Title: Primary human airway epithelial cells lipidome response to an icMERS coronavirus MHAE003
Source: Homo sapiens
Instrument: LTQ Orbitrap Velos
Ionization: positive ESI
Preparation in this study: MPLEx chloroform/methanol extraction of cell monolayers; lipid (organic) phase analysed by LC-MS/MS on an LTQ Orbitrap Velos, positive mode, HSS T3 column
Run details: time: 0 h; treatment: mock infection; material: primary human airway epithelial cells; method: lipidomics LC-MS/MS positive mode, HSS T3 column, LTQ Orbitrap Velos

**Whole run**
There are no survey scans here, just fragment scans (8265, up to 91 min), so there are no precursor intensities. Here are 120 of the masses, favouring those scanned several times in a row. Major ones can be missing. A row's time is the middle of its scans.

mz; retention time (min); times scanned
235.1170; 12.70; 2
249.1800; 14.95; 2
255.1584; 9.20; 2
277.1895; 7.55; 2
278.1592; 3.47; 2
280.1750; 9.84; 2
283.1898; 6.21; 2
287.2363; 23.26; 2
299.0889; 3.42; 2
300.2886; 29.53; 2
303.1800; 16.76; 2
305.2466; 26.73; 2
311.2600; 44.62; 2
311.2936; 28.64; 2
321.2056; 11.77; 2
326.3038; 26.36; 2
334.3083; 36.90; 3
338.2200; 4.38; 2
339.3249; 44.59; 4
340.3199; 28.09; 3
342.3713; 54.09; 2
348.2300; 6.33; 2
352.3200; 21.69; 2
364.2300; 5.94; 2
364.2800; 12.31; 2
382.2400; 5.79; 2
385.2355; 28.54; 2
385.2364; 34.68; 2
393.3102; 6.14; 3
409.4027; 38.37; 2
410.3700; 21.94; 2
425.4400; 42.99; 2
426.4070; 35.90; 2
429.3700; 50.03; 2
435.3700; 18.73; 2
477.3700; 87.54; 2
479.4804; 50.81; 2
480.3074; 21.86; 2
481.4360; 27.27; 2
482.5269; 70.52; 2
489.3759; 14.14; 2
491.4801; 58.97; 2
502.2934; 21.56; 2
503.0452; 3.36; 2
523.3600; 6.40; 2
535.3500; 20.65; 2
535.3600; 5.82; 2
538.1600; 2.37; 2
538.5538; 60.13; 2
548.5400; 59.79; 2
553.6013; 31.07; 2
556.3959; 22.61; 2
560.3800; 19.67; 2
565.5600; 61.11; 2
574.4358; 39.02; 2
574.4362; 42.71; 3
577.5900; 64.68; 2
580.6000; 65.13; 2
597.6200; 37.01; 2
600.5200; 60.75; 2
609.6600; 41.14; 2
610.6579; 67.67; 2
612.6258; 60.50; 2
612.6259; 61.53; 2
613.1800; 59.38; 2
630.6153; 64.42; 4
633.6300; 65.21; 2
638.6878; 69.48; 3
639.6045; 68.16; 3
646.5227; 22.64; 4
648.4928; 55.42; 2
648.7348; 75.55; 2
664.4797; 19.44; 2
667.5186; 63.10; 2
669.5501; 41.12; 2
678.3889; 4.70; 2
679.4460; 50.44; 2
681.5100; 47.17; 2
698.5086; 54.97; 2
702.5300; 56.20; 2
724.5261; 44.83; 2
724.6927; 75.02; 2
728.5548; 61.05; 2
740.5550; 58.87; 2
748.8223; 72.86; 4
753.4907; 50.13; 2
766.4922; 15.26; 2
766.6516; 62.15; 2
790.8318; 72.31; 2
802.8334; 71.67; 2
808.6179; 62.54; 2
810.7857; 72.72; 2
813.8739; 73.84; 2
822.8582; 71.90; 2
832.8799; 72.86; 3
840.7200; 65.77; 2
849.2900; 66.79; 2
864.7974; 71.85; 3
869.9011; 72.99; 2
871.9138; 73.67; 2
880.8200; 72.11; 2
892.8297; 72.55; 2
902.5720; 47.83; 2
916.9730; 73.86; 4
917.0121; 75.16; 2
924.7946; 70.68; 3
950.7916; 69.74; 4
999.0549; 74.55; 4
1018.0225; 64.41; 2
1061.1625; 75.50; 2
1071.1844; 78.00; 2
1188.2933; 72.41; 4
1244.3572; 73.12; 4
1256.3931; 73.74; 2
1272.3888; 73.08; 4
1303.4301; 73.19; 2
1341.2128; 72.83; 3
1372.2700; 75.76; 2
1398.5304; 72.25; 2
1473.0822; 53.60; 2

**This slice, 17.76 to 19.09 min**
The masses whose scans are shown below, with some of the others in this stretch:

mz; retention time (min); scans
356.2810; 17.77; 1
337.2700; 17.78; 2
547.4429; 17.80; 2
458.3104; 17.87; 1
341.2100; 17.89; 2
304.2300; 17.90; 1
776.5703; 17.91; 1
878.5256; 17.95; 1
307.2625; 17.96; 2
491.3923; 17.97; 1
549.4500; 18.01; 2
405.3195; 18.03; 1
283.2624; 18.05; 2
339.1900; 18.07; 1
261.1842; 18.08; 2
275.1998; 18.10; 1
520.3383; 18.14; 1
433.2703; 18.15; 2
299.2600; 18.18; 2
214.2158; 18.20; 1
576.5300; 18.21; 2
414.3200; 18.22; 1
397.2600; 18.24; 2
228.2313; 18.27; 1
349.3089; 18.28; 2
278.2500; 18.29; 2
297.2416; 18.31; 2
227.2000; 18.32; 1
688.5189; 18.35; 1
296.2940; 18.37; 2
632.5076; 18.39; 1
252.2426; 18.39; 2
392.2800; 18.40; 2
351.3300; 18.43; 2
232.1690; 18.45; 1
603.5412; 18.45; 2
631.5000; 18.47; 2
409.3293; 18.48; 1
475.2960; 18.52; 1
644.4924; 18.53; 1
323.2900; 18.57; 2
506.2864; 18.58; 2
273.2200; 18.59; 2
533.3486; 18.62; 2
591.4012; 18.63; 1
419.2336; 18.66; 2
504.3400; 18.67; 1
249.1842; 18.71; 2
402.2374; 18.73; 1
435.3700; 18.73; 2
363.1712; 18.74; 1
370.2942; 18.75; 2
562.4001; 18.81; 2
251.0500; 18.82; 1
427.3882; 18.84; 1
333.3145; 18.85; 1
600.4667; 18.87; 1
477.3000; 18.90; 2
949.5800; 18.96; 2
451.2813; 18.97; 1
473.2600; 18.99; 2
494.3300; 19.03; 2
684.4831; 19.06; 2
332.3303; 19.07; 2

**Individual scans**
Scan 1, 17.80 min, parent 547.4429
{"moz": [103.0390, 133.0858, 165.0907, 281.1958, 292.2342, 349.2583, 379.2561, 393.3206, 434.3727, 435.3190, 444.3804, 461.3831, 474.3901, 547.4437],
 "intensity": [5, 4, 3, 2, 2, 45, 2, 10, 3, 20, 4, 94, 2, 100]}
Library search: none. Formula candidates: C33H59N2O4+, score 0.16. Low-mass fragments fit 103.0390 C4H7O3+.

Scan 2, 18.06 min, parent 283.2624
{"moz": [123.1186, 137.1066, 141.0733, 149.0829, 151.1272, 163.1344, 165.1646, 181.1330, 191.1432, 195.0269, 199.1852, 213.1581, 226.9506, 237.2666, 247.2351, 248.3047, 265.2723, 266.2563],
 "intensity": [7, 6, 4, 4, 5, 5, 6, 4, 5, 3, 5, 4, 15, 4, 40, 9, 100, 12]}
The ion is C18H35O2+. A better scan would help confirm this. Much of the strong signal is not assigned to this ion.

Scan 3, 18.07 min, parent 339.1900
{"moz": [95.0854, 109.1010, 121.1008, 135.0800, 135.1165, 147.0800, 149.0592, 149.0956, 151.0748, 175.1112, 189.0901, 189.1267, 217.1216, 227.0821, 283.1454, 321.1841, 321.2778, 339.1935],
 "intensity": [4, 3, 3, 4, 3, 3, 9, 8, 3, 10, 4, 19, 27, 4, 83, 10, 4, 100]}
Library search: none. Formula candidates: C15H32O6P+, score 0.09.

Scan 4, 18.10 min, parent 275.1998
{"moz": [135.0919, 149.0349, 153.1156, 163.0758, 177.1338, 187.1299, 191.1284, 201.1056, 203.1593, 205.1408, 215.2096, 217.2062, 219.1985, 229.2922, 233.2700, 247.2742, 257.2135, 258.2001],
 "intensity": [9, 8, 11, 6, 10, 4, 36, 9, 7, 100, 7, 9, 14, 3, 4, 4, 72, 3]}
Ion formula probably C18H27O2+. A better scan would help confirm this. Much of the strong signal is not assigned to this ion.

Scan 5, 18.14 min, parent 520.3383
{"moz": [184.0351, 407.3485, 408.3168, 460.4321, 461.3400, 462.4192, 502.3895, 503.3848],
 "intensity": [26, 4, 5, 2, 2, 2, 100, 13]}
The ion is C26H51NO7P+. A better scan would help confirm this. Much of the strong signal is not assigned to this ion.

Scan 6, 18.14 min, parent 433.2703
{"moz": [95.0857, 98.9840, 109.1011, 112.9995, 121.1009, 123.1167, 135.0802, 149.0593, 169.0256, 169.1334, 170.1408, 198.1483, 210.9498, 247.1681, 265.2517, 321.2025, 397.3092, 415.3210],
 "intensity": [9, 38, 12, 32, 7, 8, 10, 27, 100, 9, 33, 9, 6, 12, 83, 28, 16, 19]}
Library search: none. No confident formula. Low-mass fragments fit 123.1167 C9H15+, 121.1009 C9H13+, 109.1011 C8H13+, 95.0857 C7H11+.

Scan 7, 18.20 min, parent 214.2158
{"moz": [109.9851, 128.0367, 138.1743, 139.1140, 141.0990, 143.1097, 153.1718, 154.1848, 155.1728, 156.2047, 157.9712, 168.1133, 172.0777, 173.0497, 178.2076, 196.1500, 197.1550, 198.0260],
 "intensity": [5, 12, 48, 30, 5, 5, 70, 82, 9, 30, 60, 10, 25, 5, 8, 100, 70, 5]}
Ion formula probably C13H28NO+. A better scan would help confirm this. Much of the strong signal is not assigned to this ion.

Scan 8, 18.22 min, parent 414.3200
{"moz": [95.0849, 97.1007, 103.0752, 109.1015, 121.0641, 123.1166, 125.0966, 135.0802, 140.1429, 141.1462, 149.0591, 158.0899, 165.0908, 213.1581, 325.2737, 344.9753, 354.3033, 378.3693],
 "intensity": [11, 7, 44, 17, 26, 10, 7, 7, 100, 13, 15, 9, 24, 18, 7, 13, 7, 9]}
Ion formula probably C23H44NO5+. A better scan would help confirm this.
Annotated peaks: 325.2737 = C20H37O3+ loss of C3H7NO2; 165.0908 = C10H13O2+; 149.0591 = C9H9O2+; 140.1429 = C9H18N+; 135.0802 = C9H11O+; 125.0966 = C8H13O+; 123.1166 = C9H15+; 121.0641 = C8H9O+; 109.1015 = C8H13+; 103.0752 = C5H11O2+; 97.1007 = C7H13+; 95.0849 = C7H11+

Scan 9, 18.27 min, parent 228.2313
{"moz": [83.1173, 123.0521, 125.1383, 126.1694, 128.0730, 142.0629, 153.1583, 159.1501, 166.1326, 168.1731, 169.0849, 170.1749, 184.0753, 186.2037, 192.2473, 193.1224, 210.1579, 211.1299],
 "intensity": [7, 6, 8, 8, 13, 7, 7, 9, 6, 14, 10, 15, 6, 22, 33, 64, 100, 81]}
Ion formula probably C14H30NO+. Much of the strong signal is not assigned to this ion.

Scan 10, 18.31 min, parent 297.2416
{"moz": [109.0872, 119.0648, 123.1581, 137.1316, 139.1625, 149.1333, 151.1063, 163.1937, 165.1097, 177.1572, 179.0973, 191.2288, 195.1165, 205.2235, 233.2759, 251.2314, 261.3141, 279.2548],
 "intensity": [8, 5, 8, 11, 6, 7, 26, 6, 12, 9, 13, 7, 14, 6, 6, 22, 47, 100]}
The ion is C18H33O3+. A better scan would help confirm this. Much of the strong signal is not assigned to this ion.

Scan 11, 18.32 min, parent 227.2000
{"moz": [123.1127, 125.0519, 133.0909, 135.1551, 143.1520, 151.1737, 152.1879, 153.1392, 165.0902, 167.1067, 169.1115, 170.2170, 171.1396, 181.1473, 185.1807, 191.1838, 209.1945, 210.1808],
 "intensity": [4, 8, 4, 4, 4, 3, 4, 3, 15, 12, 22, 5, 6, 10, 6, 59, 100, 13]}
Ion formula probably C14H27O2+. Much of the strong signal is not assigned to this ion.

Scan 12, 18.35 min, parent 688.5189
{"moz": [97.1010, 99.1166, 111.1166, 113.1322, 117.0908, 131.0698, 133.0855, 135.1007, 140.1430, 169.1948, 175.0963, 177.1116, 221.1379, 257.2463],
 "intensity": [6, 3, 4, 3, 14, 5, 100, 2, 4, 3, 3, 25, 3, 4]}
[M+NH4]+ of C34H70O12; a weak lead is CCCCCCCCCCCCOCCOCCOCCOCCOCCOCCOCCOCCOCCOCCOCCO or something close to it. Likely class: Organooxygen compounds.
Annotated peaks: 177.1116 = C8H17O4+; 133.0855 = C6H13O3+; 131.0698 = C6H11O3+; 117.0908 = C6H13O2+; 97.1010 = C7H13+

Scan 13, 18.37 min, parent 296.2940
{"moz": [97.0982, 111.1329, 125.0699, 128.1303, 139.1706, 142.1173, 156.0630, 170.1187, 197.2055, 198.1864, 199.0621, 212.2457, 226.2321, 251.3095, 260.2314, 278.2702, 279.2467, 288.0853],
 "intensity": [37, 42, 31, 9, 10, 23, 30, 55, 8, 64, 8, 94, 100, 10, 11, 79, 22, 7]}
The ion is C19H38NO+. A better scan would help confirm this. Much of the strong signal is not assigned to this ion.

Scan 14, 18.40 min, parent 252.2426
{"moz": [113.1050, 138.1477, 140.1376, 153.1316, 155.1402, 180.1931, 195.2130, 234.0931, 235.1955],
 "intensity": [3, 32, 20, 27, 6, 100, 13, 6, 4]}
The ion is C15H30N3+. A better scan would help confirm this. Much of the strong signal is not assigned to this ion.

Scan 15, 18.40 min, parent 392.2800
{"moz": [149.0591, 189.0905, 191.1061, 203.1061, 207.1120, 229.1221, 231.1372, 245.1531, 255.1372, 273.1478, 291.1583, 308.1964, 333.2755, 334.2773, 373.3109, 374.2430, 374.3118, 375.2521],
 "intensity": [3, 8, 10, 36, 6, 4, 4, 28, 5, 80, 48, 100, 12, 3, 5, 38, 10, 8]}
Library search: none. Formula candidates: C23H38NO4+, score 0.37.

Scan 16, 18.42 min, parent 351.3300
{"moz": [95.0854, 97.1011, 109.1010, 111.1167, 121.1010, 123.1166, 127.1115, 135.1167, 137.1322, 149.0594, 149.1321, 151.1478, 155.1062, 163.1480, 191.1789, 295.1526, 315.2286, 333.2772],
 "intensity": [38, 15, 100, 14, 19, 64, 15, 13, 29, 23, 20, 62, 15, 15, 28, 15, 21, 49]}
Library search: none. No confident formula. Low-mass fragments fit 151.1478 C11H19+, 149.1321 C11H17+, 137.1322 C10H17+, 135.1167 C10H15+, 123.1166 C9H15+, 121.1010 C9H13+, 111.1167 C8H15+, 109.1010 C8H13+, 97.1011 C7H13+, 95.0854 C7H11+.

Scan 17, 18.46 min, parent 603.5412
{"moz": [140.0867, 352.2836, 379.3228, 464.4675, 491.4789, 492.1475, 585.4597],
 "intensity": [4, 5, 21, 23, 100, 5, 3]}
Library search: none. Formula candidates: C38H71N2O3+, score 0.10.

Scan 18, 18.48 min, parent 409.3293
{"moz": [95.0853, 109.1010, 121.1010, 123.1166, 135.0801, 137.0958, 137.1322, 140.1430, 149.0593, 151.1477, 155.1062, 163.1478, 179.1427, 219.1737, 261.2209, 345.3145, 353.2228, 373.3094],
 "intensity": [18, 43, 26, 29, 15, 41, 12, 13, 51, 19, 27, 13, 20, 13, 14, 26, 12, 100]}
The ion is C25H45O4+.
Annotated peaks: 373.3094 = C25H41O2+ loss of 2 H2O; 345.3145 = C24H41O+ loss of CH2O2 + H2O; 261.2209 = C18H29O+ loss of C7H16O3; 219.1737 = C15H23O+ loss of C10H22O3; 179.1427 = C12H19O+; 163.1478 = C12H19+; 155.1062 = C9H15O2+; 151.1477 = C11H19+; 149.0593 = C9H9O2+; 137.1322 = C10H17+; 137.0958 = C9H13O+; 135.0801 = C9H11O+; 123.1166 = C9H15+; 121.1010 = C9H13+; 109.1010 = C8H13+; 95.0853 = C7H11+

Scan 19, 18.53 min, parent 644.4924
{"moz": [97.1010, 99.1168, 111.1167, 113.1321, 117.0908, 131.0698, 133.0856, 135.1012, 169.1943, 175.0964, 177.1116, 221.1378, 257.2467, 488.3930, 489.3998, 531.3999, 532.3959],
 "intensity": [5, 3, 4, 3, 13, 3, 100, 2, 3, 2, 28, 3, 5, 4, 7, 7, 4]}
[M+NH4]+ of C32H66O11; a weak lead is CCCCCCCCCCCCOCCOCCOCCOCCOCCOCCOCCOCCOCCOCCO or something close to it. Likely class: Organooxygen compounds.
Annotated peaks: 257.2467 = C16H33O2+; 177.1116 = C8H17O4+; 133.0856 = C6H13O3+; 117.0908 = C6H13O2+; 111.1167 = C8H15+; 97.1010 = C7H13+

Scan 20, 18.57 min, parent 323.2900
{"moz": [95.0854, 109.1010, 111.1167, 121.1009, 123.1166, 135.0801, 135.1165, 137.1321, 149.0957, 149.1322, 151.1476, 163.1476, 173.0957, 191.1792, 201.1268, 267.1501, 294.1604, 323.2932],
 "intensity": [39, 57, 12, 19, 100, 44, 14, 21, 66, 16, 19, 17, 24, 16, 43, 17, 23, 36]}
Ion formula probably C21H39O2+.
Annotated peaks: 323.2932 = C21H39O2+ precursor; 191.1792 = C14H23+ loss of C7H16O2; 163.1476 = C12H19+ loss of C9H20O2; 151.1476 = C11H19+ loss of C10H20O2; 149.1322 = C11H17+ loss of C10H22O2; 149.0957 = C10H13O+; 137.1321 = C10H17+ loss of C11H22O2; 135.1165 = C10H15+ loss of C11H24O2; 135.0801 = C9H11O+; 123.1166 = C9H15+; 121.1009 = C9H13+; 111.1167 = C8H15+; 109.1010 = C8H13+; 95.0854 = C7H11+

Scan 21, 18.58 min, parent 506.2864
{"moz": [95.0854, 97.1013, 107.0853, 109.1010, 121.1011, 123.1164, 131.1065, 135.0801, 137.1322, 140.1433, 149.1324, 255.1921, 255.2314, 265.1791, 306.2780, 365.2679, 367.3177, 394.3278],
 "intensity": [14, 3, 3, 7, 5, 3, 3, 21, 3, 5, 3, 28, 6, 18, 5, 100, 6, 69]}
The ion is C24H45NO8P+. Likely class: Glycerophospholipids.
Annotated peaks: 367.3177 = C23H43O3+ loss of CH2NO5P; 365.2679 = C22H37O4+ loss of C2H8NO4P; 306.2780 = C20H36NO+; 265.1791 = C16H25O3+; 255.2314 = C16H31O2+; 140.1433 = C9H18N+; 135.0801 = C9H11O+; 121.1011 = C9H13+; 109.1010 = C8H13+; 95.0854 = C7H11+

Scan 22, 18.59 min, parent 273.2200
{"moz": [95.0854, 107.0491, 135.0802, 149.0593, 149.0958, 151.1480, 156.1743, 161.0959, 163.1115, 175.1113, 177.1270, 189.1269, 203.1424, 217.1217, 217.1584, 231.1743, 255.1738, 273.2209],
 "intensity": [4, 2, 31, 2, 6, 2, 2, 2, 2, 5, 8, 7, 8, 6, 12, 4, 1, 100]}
Ion C19H29O+, likely [M+H]+ of C19H28O; structure open. Likely class: Prenol lipids.
Annotated peaks: 273.2209 = C19H29O+ precursor; 231.1743 = C16H23O+ loss of C3H6; 217.1584 = C15H21O+ loss of C4H8; 203.1424 = C14H19O+ loss of C5H10; 189.1269 = C13H17O+ loss of C6H12; 177.1270 = C12H17O+ loss of C7H12; 175.1113 = C12H15O+ loss of C7H14; 163.1115 = C11H15O+ loss of C8H14; 161.0959 = C11H13O+ loss of C8H16; 151.1480 = C11H19+ loss of C8H10O; 149.0958 = C10H13O+ loss of C9H16; 135.0802 = C9H11O+ loss of C10H18; 107.0491 = C7H7O+ loss of C12H22; 95.0854 = C7H11+ loss of C12H18O

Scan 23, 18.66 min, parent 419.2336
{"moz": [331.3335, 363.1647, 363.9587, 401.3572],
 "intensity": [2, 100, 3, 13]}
Ion formula probably C24H36O4P+. A better scan would help confirm this. Much of the strong signal is not assigned to this ion.

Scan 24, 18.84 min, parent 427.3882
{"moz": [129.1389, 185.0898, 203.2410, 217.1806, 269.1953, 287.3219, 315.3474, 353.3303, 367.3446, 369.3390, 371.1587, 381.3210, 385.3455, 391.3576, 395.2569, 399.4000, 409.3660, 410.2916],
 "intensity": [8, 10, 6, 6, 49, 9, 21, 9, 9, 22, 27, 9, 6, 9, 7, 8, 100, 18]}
Ion formula probably C25H51N2O3+. A better scan would help confirm this. Much of the strong signal is not assigned to this ion.

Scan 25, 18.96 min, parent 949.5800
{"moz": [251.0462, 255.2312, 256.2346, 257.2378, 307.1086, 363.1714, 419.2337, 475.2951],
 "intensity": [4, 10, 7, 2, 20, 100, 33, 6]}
Ion formula probably C56H87O8P2+.
Annotated peaks: 307.1086 = C16H20O4P+; 255.2312 = C16H31O2+; 251.0462 = C12H12O4P+

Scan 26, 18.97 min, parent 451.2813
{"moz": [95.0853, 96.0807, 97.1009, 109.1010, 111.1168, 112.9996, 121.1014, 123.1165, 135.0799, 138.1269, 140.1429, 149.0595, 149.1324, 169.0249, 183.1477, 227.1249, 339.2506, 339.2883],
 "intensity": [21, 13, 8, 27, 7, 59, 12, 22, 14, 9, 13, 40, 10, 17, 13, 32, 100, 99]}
Ion C22H44O7P+, likely [M+H]+ of C22H43O7P; structure open. Likely class: Glycerophospholipids.
Annotated peaks: 339.2883 = C21H39O3+ loss of CH5O4P; 339.2506 = C20H35O4+; 169.0249 = C4H10O5P+; 149.1324 = C11H17+; 149.0595 = C9H9O2+; 135.0799 = C9H11O+; 123.1165 = C9H15+; 121.1014 = C9H13+; 112.9996 = CH6O4P+; 111.1168 = C8H15+; 109.1010 = C8H13+; 97.1009 = C7H13+; 95.0853 = C7H11+
Ranked candidates for C22H43O7P [M+H]+: 0.44 CCCCCCCCC=CCCCCCCCC(=O)OCC(O)COP(=O)(O)OC; 0.09 CCCCCCCCC=CCCCCCCCC(=O)OC(CO)COP(=O)(O)OC; 0.47 something else

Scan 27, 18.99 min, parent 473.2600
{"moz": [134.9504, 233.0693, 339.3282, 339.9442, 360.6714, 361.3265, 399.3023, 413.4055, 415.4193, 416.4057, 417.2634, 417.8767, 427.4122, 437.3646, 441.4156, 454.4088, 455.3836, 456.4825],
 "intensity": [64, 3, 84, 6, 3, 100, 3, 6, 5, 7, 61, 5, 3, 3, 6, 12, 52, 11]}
Appears at about the same time as scan 26, and the two masses fit one molecule, C22H43O7P, as [M+H]+ there and [M+Na]+ here. The ion is then C22H43NaO7P+.

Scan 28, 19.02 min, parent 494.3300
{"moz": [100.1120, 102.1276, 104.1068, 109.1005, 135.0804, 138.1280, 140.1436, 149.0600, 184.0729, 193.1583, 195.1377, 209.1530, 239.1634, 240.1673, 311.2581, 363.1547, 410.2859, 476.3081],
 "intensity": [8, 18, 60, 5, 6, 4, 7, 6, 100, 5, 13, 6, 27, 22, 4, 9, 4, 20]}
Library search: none. No confident formula. Low-mass fragments fit 140.1436 C9H18N+, 135.0804 C9H11O+, 104.1068 C5H14NO+, 102.1276 C6H16N+, 100.1120 C6H14N+. Commonly read as 104.1068 (choline), though other structures fit.

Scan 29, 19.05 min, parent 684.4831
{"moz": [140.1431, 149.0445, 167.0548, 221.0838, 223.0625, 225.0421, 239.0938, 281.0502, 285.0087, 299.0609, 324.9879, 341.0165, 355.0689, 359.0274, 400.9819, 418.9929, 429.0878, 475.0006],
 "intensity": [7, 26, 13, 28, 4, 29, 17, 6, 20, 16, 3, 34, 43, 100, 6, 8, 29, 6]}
Likely siloxane background ion.

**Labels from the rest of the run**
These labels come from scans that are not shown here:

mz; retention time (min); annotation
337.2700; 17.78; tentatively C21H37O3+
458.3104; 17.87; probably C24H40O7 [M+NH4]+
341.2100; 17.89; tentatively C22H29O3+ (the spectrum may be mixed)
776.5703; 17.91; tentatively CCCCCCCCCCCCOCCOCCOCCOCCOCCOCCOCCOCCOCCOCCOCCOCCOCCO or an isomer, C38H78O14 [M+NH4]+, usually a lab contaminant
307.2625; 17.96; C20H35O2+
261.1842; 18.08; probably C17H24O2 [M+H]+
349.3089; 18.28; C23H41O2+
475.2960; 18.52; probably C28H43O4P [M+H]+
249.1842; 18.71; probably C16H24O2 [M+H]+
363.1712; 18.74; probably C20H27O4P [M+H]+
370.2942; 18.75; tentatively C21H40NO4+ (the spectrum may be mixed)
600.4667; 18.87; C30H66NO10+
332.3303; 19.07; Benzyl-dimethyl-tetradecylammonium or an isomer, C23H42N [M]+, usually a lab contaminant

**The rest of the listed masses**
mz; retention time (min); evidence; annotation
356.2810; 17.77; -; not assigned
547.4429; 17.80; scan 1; not assigned
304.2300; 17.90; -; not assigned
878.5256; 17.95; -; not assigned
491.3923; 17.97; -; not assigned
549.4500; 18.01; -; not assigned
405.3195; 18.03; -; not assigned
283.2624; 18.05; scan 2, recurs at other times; probably C18H35O2+ (the spectrum may be mixed) (perhaps background, or a peak's tail)
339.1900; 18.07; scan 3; not assigned
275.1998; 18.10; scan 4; tentatively C18H27O2+ (the spectrum may be mixed)
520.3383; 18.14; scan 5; probably C26H51NO7P+ (the spectrum may be mixed)
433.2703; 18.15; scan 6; not assigned
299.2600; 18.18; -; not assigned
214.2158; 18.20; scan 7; tentatively C13H28NO+ (the spectrum may be mixed)
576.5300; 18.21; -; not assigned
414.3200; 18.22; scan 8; tentatively C23H44NO5+
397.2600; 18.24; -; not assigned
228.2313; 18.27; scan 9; tentatively C14H30NO+ (the spectrum may be mixed)
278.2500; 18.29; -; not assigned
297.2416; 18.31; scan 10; probably C18H33O3+ (the spectrum may be mixed)
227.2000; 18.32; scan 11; tentatively C14H27O2+ (the spectrum may be mixed)
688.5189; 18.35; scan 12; tentatively CCCCCCCCCCCCOCCOCCOCCOCCOCCOCCOCCOCCOCCOCCOCCO or an isomer, C34H70O12 [M+NH4]+, usually a lab contaminant
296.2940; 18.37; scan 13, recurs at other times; probably C19H38NO+ (the spectrum may be mixed) (perhaps background, or a peak's tail)
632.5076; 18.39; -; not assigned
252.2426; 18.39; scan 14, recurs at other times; probably C15H30N3+ (the spectrum may be mixed) (perhaps background, or a peak's tail)
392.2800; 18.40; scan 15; not assigned
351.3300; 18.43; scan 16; not assigned
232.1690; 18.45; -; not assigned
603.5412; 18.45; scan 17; not assigned
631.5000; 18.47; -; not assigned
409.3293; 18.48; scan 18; C25H45O4+
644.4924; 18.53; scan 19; tentatively CCCCCCCCCCCCOCCOCCOCCOCCOCCOCCOCCOCCOCCOCCO or an isomer, C32H66O11 [M+NH4]+, usually a lab contaminant
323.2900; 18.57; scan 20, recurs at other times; tentatively C21H39O2+ (perhaps background, or a peak's tail)
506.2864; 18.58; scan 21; C24H45NO8P+
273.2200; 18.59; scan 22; probably C19H28O [M+H]+
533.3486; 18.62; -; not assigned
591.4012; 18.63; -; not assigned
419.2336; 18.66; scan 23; tentatively C24H36O4P+ (the spectrum may be mixed)
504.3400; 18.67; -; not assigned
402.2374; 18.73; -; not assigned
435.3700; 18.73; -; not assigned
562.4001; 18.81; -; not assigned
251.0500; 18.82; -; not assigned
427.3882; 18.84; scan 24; tentatively C25H51N2O3+ (the spectrum may be mixed)
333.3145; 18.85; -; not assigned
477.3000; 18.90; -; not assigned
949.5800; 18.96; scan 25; tentatively C56H87O8P2+
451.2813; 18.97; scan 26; probably C22H43O7P [M+H]+
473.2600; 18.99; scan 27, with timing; probably [M+Na]+ of the molecule that gives 451.2813 (C22H43O7P)
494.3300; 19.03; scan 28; not assigned
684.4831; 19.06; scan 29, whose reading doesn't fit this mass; not assigned

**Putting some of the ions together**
- At 18.97 min, 2 masses probably come from one molecule, C22H43O7P: 451.2813 [M+H]+ and 473.2600 [M+Na]+.